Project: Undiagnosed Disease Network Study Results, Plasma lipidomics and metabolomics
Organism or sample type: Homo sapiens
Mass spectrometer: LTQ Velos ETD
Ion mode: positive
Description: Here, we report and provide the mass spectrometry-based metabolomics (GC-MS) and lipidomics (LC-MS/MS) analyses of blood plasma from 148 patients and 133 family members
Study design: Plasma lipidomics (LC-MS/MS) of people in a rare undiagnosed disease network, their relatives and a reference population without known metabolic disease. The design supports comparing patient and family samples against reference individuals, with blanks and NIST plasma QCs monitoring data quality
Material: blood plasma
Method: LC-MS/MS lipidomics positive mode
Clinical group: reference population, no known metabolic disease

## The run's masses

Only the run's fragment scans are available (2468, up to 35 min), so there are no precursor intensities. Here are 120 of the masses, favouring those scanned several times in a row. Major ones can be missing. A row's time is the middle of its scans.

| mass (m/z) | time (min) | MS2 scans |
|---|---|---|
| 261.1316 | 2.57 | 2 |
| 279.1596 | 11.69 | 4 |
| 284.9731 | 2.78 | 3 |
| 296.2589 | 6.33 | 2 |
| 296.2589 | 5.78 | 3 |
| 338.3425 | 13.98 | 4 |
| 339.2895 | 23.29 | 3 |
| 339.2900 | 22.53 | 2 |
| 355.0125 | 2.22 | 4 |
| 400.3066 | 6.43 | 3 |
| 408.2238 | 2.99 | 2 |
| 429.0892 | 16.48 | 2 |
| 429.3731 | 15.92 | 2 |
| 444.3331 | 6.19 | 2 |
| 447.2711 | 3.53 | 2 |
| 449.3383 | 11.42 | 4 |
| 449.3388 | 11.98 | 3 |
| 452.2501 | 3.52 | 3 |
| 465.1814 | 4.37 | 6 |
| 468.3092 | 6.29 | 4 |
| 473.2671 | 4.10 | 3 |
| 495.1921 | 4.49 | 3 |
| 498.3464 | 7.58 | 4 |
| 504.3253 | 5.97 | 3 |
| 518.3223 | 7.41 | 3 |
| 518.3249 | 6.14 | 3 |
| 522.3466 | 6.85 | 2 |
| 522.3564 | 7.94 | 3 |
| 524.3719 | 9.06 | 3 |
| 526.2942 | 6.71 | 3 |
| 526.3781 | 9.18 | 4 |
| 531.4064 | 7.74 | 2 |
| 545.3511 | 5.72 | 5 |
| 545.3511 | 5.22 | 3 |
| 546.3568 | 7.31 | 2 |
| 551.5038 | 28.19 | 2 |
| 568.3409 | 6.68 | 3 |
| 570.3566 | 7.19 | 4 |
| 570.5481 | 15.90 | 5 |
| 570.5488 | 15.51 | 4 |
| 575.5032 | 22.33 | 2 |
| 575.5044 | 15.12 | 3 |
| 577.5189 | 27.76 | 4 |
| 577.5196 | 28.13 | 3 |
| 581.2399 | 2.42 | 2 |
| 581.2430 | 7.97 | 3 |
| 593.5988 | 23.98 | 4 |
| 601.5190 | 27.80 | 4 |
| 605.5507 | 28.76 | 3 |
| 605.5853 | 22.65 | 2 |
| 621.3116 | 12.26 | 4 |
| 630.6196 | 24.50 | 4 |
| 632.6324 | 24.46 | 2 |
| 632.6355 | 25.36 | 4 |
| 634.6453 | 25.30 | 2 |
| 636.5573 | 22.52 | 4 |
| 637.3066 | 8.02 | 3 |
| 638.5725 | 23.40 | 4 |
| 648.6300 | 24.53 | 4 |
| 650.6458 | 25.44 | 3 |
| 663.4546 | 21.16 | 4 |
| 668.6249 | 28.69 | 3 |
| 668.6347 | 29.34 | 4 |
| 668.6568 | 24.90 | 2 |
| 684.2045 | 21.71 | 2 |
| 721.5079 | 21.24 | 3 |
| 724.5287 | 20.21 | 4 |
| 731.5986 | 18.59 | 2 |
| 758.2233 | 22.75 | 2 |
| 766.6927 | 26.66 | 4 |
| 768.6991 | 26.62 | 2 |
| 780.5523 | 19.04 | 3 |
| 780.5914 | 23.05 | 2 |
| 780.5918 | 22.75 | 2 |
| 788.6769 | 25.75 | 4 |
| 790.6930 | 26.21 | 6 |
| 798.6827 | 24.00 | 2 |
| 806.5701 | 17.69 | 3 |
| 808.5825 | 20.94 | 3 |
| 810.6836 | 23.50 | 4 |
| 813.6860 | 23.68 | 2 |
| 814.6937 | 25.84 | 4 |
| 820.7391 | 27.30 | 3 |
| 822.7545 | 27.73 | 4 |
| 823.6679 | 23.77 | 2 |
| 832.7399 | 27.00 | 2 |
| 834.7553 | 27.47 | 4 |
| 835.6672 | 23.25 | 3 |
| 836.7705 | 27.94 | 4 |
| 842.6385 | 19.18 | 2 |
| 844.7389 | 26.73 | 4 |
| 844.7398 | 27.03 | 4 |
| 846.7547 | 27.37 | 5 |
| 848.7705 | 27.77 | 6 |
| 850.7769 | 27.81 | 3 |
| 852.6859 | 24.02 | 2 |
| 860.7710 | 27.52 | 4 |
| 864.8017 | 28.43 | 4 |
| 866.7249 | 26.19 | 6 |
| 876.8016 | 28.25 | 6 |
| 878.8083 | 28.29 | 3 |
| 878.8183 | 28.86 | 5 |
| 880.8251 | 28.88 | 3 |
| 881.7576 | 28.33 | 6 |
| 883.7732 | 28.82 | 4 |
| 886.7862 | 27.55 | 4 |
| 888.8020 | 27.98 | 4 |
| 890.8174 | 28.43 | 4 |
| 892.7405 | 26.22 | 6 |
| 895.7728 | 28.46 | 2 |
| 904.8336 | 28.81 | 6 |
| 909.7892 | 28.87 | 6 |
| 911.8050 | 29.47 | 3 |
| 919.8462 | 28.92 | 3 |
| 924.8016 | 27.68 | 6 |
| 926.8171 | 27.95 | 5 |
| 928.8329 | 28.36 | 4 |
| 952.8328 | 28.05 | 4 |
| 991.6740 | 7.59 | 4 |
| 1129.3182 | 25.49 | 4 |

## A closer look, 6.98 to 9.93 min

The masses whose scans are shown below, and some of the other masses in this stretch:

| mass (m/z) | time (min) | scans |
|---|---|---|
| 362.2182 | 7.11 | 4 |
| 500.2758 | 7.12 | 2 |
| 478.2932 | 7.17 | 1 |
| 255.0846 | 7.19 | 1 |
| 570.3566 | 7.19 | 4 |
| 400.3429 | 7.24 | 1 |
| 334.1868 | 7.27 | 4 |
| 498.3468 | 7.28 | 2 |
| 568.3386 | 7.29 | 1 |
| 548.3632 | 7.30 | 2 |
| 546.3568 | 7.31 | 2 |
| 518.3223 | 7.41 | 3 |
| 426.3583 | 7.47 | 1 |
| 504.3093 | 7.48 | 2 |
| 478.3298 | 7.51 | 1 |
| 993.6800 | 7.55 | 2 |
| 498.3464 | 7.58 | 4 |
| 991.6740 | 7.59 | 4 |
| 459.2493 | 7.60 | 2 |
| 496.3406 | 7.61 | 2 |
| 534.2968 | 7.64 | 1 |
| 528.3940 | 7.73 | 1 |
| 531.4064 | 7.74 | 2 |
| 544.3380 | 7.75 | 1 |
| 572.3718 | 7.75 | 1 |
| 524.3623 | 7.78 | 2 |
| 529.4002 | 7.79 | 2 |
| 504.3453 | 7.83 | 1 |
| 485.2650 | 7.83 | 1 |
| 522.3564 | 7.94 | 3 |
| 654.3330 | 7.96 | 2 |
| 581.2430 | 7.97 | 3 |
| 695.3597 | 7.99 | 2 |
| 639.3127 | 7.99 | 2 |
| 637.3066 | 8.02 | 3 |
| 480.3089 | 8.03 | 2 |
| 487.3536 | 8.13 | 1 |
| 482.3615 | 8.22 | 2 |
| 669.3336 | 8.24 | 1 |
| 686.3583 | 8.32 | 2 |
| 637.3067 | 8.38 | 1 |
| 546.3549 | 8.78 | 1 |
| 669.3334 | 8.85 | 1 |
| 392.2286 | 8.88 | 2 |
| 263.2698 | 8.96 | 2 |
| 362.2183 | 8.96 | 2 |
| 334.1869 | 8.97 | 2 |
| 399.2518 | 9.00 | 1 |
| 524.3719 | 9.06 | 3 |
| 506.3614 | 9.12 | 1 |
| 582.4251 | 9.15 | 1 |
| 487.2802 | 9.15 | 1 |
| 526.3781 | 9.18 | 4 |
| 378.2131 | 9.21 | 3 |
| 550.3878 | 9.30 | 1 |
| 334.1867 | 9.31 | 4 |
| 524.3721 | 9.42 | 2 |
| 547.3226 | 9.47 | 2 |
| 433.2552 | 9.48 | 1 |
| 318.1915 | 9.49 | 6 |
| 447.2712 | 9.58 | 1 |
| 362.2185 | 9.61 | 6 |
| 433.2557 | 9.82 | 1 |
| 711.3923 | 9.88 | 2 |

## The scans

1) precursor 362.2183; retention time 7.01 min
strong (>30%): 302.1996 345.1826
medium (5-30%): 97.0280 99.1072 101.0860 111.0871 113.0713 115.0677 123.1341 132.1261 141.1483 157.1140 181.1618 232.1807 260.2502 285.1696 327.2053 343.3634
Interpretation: Composition C17H32NO7+; not identified further. This scan alone may not settle the call. Much of the strong signal is not assigned to this ion.

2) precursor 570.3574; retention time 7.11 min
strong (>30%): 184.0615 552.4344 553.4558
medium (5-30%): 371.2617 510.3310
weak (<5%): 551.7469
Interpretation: Best ion formula, uncertain: C30H53NO7P+. This scan alone may not settle the call. Much of the strong signal is not assigned to this ion.

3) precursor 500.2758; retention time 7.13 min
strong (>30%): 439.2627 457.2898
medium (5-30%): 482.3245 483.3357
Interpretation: Composition C23H44NNaO7P+; not identified further. This scan alone may not settle the call.

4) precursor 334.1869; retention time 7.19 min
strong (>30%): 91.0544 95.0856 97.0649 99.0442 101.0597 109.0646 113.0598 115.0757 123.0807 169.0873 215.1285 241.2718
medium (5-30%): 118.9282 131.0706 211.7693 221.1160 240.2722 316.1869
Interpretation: C15H28NO7+; most likely C15H24O7 as [M+NH4]+. No structure assigned. This scan alone may not settle the call.
Assigned peaks:
  91.0544 = C7H7+
  95.0856 = C7H11+
  97.0649 = C6H9O+
  99.0442 = C5H7O2+
  101.0597 = C5H9O2+
  109.0646 = C7H9O+
  113.0598 = C6H9O2+
  115.0757 = C6H11O2+
  123.0807 = C8H11O+
  131.0706 = C6H11O3+
  169.0873 = C9H13O3+ (loss of C6H15NO4)
  215.1285 = C11H19O4+ (loss of C4H9NO3)

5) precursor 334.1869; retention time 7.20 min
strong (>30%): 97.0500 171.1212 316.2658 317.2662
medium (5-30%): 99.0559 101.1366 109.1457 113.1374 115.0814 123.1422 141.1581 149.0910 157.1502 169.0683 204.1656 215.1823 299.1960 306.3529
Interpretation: Best ion formula, uncertain: C15H28NO7+. This scan alone may not settle the call.

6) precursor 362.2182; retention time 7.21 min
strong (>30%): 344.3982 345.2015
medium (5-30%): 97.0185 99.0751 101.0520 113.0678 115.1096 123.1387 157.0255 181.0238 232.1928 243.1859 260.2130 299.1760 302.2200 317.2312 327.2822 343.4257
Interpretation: Composition C17H32NO7+; not identified further. This scan alone may not settle the call. Much of the strong signal is not assigned to this ion.

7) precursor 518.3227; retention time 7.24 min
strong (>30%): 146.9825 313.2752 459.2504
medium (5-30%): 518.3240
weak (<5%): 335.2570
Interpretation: Tentatively the lipid LPC 16:0 (C24H50NO7P, [M+Na]+).
Assigned peaks:
  146.9825 = C2H5NaO4P+
  313.2752 = C19H37O3+
  459.2504 = C21H41NaO7P+ (loss of C3H9N)
  518.3240 = C24H50NNaO7P+ (precursor)

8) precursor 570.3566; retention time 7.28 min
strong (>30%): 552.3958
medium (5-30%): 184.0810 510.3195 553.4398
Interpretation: Best ion formula, uncertain: C30H53NO7P+. Much of the strong signal is not assigned to this ion.

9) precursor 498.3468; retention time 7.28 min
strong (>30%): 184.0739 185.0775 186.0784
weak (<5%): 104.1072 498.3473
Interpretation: Best ion formula, uncertain: C24H51NO7P+. Class: Glycerophospholipids. What was isolated is the M+2 isotope of that ion.

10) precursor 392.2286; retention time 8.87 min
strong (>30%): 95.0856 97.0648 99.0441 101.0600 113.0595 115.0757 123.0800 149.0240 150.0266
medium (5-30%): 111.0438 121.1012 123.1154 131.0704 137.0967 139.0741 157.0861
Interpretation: Best ion formula, uncertain: C18H34NO8+. This scan alone may not settle the call.
Assigned peaks:
  95.0856 = C7H11+
  97.0648 = C6H9O+
  99.0441 = C5H7O2+
  101.0600 = C5H9O2+
  111.0438 = C6H7O2+
  113.0595 = C6H9O2+
  115.0757 = C6H11O2+
  121.1012 = C9H13+
  123.0800 = C8H11O+
  131.0704 = C6H11O3+
  137.0967 = C9H13O+
  149.0240 = C8H5O3+
  157.0861 = C8H13O3+

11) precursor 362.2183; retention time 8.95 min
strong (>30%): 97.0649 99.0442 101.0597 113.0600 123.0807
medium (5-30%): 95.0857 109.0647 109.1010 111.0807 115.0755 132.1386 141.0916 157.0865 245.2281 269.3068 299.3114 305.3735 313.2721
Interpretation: C17H32NO7+; most likely C17H28O7 as [M+NH4]+. No structure assigned.
Assigned peaks:
  95.0857 = C7H11+
  97.0649 = C6H9O+
  99.0442 = C5H7O2+
  101.0597 = C5H9O2+
  109.0647 = C7H9O+
  109.1010 = C8H13+
  111.0807 = C7H11O+
  113.0600 = C6H9O2+
  115.0755 = C6H11O2+
  123.0807 = C8H11O+
  141.0916 = C8H13O2+
  157.0865 = C8H13O3+

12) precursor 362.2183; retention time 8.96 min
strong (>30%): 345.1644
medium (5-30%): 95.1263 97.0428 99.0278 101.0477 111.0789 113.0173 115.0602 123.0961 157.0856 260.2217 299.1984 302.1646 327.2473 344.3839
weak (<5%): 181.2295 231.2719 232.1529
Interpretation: Composition C17H32NO7+; not identified further. This scan alone may not settle the call.

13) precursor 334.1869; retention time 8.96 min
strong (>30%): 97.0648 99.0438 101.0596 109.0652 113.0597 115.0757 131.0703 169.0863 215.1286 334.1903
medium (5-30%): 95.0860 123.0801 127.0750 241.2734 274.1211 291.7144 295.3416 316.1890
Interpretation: Best ion formula, uncertain: C15H28NO7+. This spectrum alone may not be enough to confirm it.
Assigned peaks:
  95.0860 = C7H11+
  97.0648 = C6H9O+
  99.0438 = C5H7O2+
  101.0596 = C5H9O2+
  109.0652 = C7H9O+
  113.0597 = C6H9O2+
  115.0757 = C6H11O2+
  123.0801 = C8H11O+
  127.0750 = C7H11O2+
  131.0703 = C6H11O3+
  169.0863 = C9H13O3+ (loss of C6H15NO4)
  215.1286 = C11H19O4+ (loss of C4H9NO3)
  334.1903 = C15H28NO7+ (precursor)

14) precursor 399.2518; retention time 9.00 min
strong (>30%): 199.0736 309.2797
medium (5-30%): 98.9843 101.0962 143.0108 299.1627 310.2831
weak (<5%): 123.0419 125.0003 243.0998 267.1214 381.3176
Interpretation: Likely Tri(butoxyethyl)phosphate, CCCCOCCOP(=O)(OCCOCCCC)OCCOCCCC (C18H39O7P, [M+H]+). Class: Organic phosphoric acids and derivatives.
Structure candidates for C18H39O7P [M+H]+, most likely first:
  Tri(butoxyethyl)phosphate, CCCCOCCOP(=O)(OCCOCCCC)OCCOCCCC 89%
  other 11%
Assigned peaks:
  98.9843 = H4O4P+
  101.0962 = C6H13O+ from *CCOCCCC
  125.0003 = C2H6O4P+
  143.0108 = C2H8O5P+
  199.0736 = C6H16O5P+
  299.1627 = C12H28O6P+ from *OP(=O)(OCCOCCCC)OCCOCCCC

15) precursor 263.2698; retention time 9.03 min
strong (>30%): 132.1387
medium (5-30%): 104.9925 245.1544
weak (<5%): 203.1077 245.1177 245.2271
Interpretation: Best ion formula, uncertain: C14H35N2O2+.
Assigned peaks:
  132.1387 = C7H18NO+ (loss of C7H17NO)

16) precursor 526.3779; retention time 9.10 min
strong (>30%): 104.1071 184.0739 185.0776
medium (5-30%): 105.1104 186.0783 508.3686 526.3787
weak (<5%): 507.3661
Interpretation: Composition C26H55NO7P+; not identified further. Class: Glycerophospholipids. What was isolated is the M+2 isotope of that ion.

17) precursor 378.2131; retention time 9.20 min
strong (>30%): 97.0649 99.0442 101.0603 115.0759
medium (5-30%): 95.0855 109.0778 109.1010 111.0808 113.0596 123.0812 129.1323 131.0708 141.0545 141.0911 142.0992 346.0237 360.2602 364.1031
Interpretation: Best ion formula, uncertain: C17H32NO8+. This spectrum alone may not be enough to confirm it.
Assigned peaks:
  95.0855 = C7H11+
  97.0649 = C6H9O+
  99.0442 = C5H7O2+
  101.0603 = C5H9O2+
  109.1010 = C8H13+
  111.0808 = C7H11O+
  113.0596 = C6H9O2+
  115.0759 = C6H11O2+
  123.0812 = C8H11O+
  131.0708 = C6H11O3+
  141.0545 = C7H9O3+
  141.0911 = C8H13O2+

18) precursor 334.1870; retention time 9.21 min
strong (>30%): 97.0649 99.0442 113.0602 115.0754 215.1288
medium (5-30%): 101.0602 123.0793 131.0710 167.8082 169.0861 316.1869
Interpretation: Best ion formula, uncertain: C15H28NO7+. This spectrum alone may not be enough to confirm it.
Assigned peaks:
  97.0649 = C6H9O+
  99.0442 = C5H7O2+
  101.0602 = C5H9O2+
  113.0602 = C6H9O2+
  115.0754 = C6H11O2+
  131.0710 = C6H11O3+
  169.0861 = C9H13O3+ (loss of C6H15NO4)
  215.1288 = C11H19O4+ (loss of C4H9NO3)

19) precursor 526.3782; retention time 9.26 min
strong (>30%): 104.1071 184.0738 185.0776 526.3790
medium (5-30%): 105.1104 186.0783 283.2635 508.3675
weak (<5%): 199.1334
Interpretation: Best ion formula, uncertain: C26H55NO7P+. What was isolated is the M+2 isotope of that ion.

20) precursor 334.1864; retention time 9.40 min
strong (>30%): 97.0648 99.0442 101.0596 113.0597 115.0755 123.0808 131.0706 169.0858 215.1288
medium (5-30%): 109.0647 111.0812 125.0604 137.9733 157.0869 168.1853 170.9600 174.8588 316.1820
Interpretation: Best ion formula, uncertain: C15H28NO7+. This spectrum alone may not be enough to confirm it.
Assigned peaks:
  97.0648 = C6H9O+
  99.0442 = C5H7O2+
  101.0596 = C5H9O2+
  109.0647 = C7H9O+
  111.0812 = C7H11O+
  113.0597 = C6H9O2+
  115.0755 = C6H11O2+
  123.0808 = C8H11O+
  125.0604 = C7H9O2+
  131.0706 = C6H11O3+
  157.0869 = C8H13O3+ (loss of C7H15NO4)
  169.0858 = C9H13O3+ (loss of C6H15NO4)
  215.1288 = C11H19O4+ (loss of C4H9NO3)

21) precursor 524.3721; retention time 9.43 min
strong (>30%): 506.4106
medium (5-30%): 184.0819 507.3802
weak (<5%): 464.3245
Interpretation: Composition C26H55NO7P+; not identified further. Much of the strong signal is not assigned to this ion.

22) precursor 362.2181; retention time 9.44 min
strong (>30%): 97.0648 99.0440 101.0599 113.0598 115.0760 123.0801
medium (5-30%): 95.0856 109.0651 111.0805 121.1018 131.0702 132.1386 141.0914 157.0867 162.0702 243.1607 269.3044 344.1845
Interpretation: C17H32NO7+; most likely C17H28O7 as [M+NH4]+. No structure assigned.
Assigned peaks:
  95.0856 = C7H11+
  97.0648 = C6H9O+
  99.0440 = C5H7O2+
  101.0599 = C5H9O2+
  109.0651 = C7H9O+
  111.0805 = C7H11O+
  113.0598 = C6H9O2+
  115.0760 = C6H11O2+
  121.1018 = C9H13+
  123.0801 = C8H11O+
  131.0702 = C6H11O3+
  141.0914 = C8H13O2+
  157.0867 = C8H13O3+
  243.1607 = C13H23O4+ (loss of C4H9NO3)
  344.1845 = C17H28O7+•

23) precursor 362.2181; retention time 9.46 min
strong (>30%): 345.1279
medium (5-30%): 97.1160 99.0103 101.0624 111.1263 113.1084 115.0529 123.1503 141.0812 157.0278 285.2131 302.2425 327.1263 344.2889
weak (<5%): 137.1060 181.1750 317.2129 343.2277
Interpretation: Composition C17H32NO7+; not identified further. This scan alone may not settle the call.

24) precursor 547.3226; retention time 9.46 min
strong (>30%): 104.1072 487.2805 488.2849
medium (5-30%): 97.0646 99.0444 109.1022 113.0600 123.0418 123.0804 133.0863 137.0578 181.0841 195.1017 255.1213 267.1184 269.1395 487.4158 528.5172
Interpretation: Fragments with one fitting formula: 133.0863 C6H13O3+, 113.0600 C6H9O2+, 104.1072 C5H14NO+, 99.0444 C5H7O2+. Often a marker: 133.0863 (polyethylene glycol unit), 104.1072 (choline); isomers are possible. No formula scored well. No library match.

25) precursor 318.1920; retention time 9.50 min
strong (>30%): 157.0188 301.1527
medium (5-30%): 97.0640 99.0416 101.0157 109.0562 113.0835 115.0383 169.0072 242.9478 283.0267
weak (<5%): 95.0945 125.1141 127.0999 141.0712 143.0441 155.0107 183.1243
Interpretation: Composition C15H28NO6+; not identified further. This scan alone may not settle the call.

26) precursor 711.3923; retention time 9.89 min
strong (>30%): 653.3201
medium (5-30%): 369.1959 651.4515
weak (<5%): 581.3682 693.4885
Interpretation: Level 4: C40H48F2N8O2 | [M+H]+.
Assigned peaks:
  653.3201 = C36H39F2N8O2+ (loss of C4H10)

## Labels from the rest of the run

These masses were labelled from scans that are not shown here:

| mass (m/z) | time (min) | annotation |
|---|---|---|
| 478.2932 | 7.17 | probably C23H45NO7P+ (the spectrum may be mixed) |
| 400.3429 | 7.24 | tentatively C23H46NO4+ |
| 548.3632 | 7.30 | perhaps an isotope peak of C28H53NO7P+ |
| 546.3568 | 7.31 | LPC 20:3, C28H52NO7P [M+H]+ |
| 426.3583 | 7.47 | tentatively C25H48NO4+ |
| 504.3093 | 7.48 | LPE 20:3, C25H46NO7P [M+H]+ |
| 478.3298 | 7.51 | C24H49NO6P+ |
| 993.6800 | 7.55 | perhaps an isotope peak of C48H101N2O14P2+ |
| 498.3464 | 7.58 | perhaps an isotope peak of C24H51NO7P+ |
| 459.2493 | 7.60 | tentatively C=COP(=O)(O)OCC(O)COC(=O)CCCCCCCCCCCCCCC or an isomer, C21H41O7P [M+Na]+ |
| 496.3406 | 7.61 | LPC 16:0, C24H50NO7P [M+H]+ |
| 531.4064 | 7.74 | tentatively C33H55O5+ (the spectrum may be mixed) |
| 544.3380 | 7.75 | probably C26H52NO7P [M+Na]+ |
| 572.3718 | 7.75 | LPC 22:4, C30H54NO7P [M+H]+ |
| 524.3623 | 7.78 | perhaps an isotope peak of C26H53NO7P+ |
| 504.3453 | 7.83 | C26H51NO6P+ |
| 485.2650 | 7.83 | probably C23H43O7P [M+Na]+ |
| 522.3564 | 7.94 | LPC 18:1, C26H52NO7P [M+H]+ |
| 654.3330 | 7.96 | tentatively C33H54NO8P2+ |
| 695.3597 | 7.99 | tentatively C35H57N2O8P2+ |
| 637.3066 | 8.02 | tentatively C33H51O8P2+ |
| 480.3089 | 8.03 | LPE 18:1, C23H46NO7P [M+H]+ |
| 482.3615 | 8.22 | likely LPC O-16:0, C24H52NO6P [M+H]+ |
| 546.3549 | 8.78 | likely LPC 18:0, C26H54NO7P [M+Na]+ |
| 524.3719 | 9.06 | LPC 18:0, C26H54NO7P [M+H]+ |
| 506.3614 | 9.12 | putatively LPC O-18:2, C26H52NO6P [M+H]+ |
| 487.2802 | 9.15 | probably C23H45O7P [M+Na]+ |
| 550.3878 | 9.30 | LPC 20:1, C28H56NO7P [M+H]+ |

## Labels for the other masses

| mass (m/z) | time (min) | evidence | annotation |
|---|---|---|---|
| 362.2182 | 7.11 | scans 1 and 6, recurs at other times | probably C17H32NO7+ (the spectrum may be mixed) (perhaps background, or a peak's tail) |
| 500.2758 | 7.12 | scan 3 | probably C23H44NNaO7P+ |
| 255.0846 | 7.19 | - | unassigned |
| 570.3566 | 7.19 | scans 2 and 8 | tentatively C30H53NO7P+ (the spectrum may be mixed) |
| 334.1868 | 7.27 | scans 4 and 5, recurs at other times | probably C15H24O7 [M+NH4]+ (perhaps background, or a peak's tail) |
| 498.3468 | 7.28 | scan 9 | perhaps an isotope peak of C24H51NO7P+ |
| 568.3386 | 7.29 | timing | probably [M+Na]+ of the molecule that gives 546.3568 (LPC 20:3) |
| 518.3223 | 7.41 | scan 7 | tentatively LPC 16:0, C24H50NO7P [M+Na]+ |
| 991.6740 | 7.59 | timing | probably [2M+H]+ of the molecule that gives 496.3406 (LPC 16:0) |
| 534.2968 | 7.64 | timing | probably [M+K]+ of the molecule that gives 496.3406 (LPC 16:0) |
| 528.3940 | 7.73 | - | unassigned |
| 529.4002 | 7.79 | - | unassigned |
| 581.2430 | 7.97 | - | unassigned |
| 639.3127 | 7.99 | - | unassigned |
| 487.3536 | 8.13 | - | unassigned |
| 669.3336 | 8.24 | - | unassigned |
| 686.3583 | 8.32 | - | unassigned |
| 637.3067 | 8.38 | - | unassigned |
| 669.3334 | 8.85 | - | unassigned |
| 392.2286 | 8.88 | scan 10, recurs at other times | tentatively C18H34NO8+ (perhaps background, or a peak's tail) |
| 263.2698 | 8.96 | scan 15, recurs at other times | tentatively C14H35N2O2+ (perhaps background, or a peak's tail) |
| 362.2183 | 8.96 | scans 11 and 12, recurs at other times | probably C17H28O7 [M+NH4]+ (perhaps background, or a peak's tail) |
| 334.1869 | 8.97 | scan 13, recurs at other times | tentatively C15H28NO7+ (perhaps background, or a peak's tail) |
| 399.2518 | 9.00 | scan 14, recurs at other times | likely Tri(butoxyethyl)phosphate, C18H39O7P [M+H]+, usually a lab contaminant (perhaps background, or a peak's tail) |
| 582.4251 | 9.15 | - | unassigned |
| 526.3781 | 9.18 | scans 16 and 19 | perhaps an isotope peak of C26H55NO7P+ |
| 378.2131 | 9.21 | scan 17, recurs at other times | tentatively C17H32NO8+ (perhaps background, or a peak's tail) |
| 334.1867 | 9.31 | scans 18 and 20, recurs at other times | tentatively C15H28NO7+ (perhaps background, or a peak's tail) |
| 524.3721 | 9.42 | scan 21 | probably C26H55NO7P+ (the spectrum may be mixed) |
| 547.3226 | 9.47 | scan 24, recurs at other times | unassigned (perhaps background, or a peak's tail) |
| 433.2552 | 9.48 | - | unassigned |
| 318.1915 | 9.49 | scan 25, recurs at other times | probably C15H28NO6+ (perhaps background, or a peak's tail) |
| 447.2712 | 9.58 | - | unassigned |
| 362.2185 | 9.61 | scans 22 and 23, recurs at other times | probably C17H28O7 [M+NH4]+ (perhaps background, or a peak's tail) |
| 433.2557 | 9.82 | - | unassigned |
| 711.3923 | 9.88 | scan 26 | probably C40H48F2N8O2 [M+H]+ |

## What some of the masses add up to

- At 7.31 min, 2 masses probably come from one molecule, LPC 20:3 (C28H52NO7P): 546.3568 [M+H]+ and 568.3386 [M+Na]+.
- At 7.61 min, 3 masses probably come from one molecule, LPC 16:0 (C24H50NO7P): 496.3406 [M+H]+, 534.2968 [M+K]+ and 991.6740 [2M+H]+.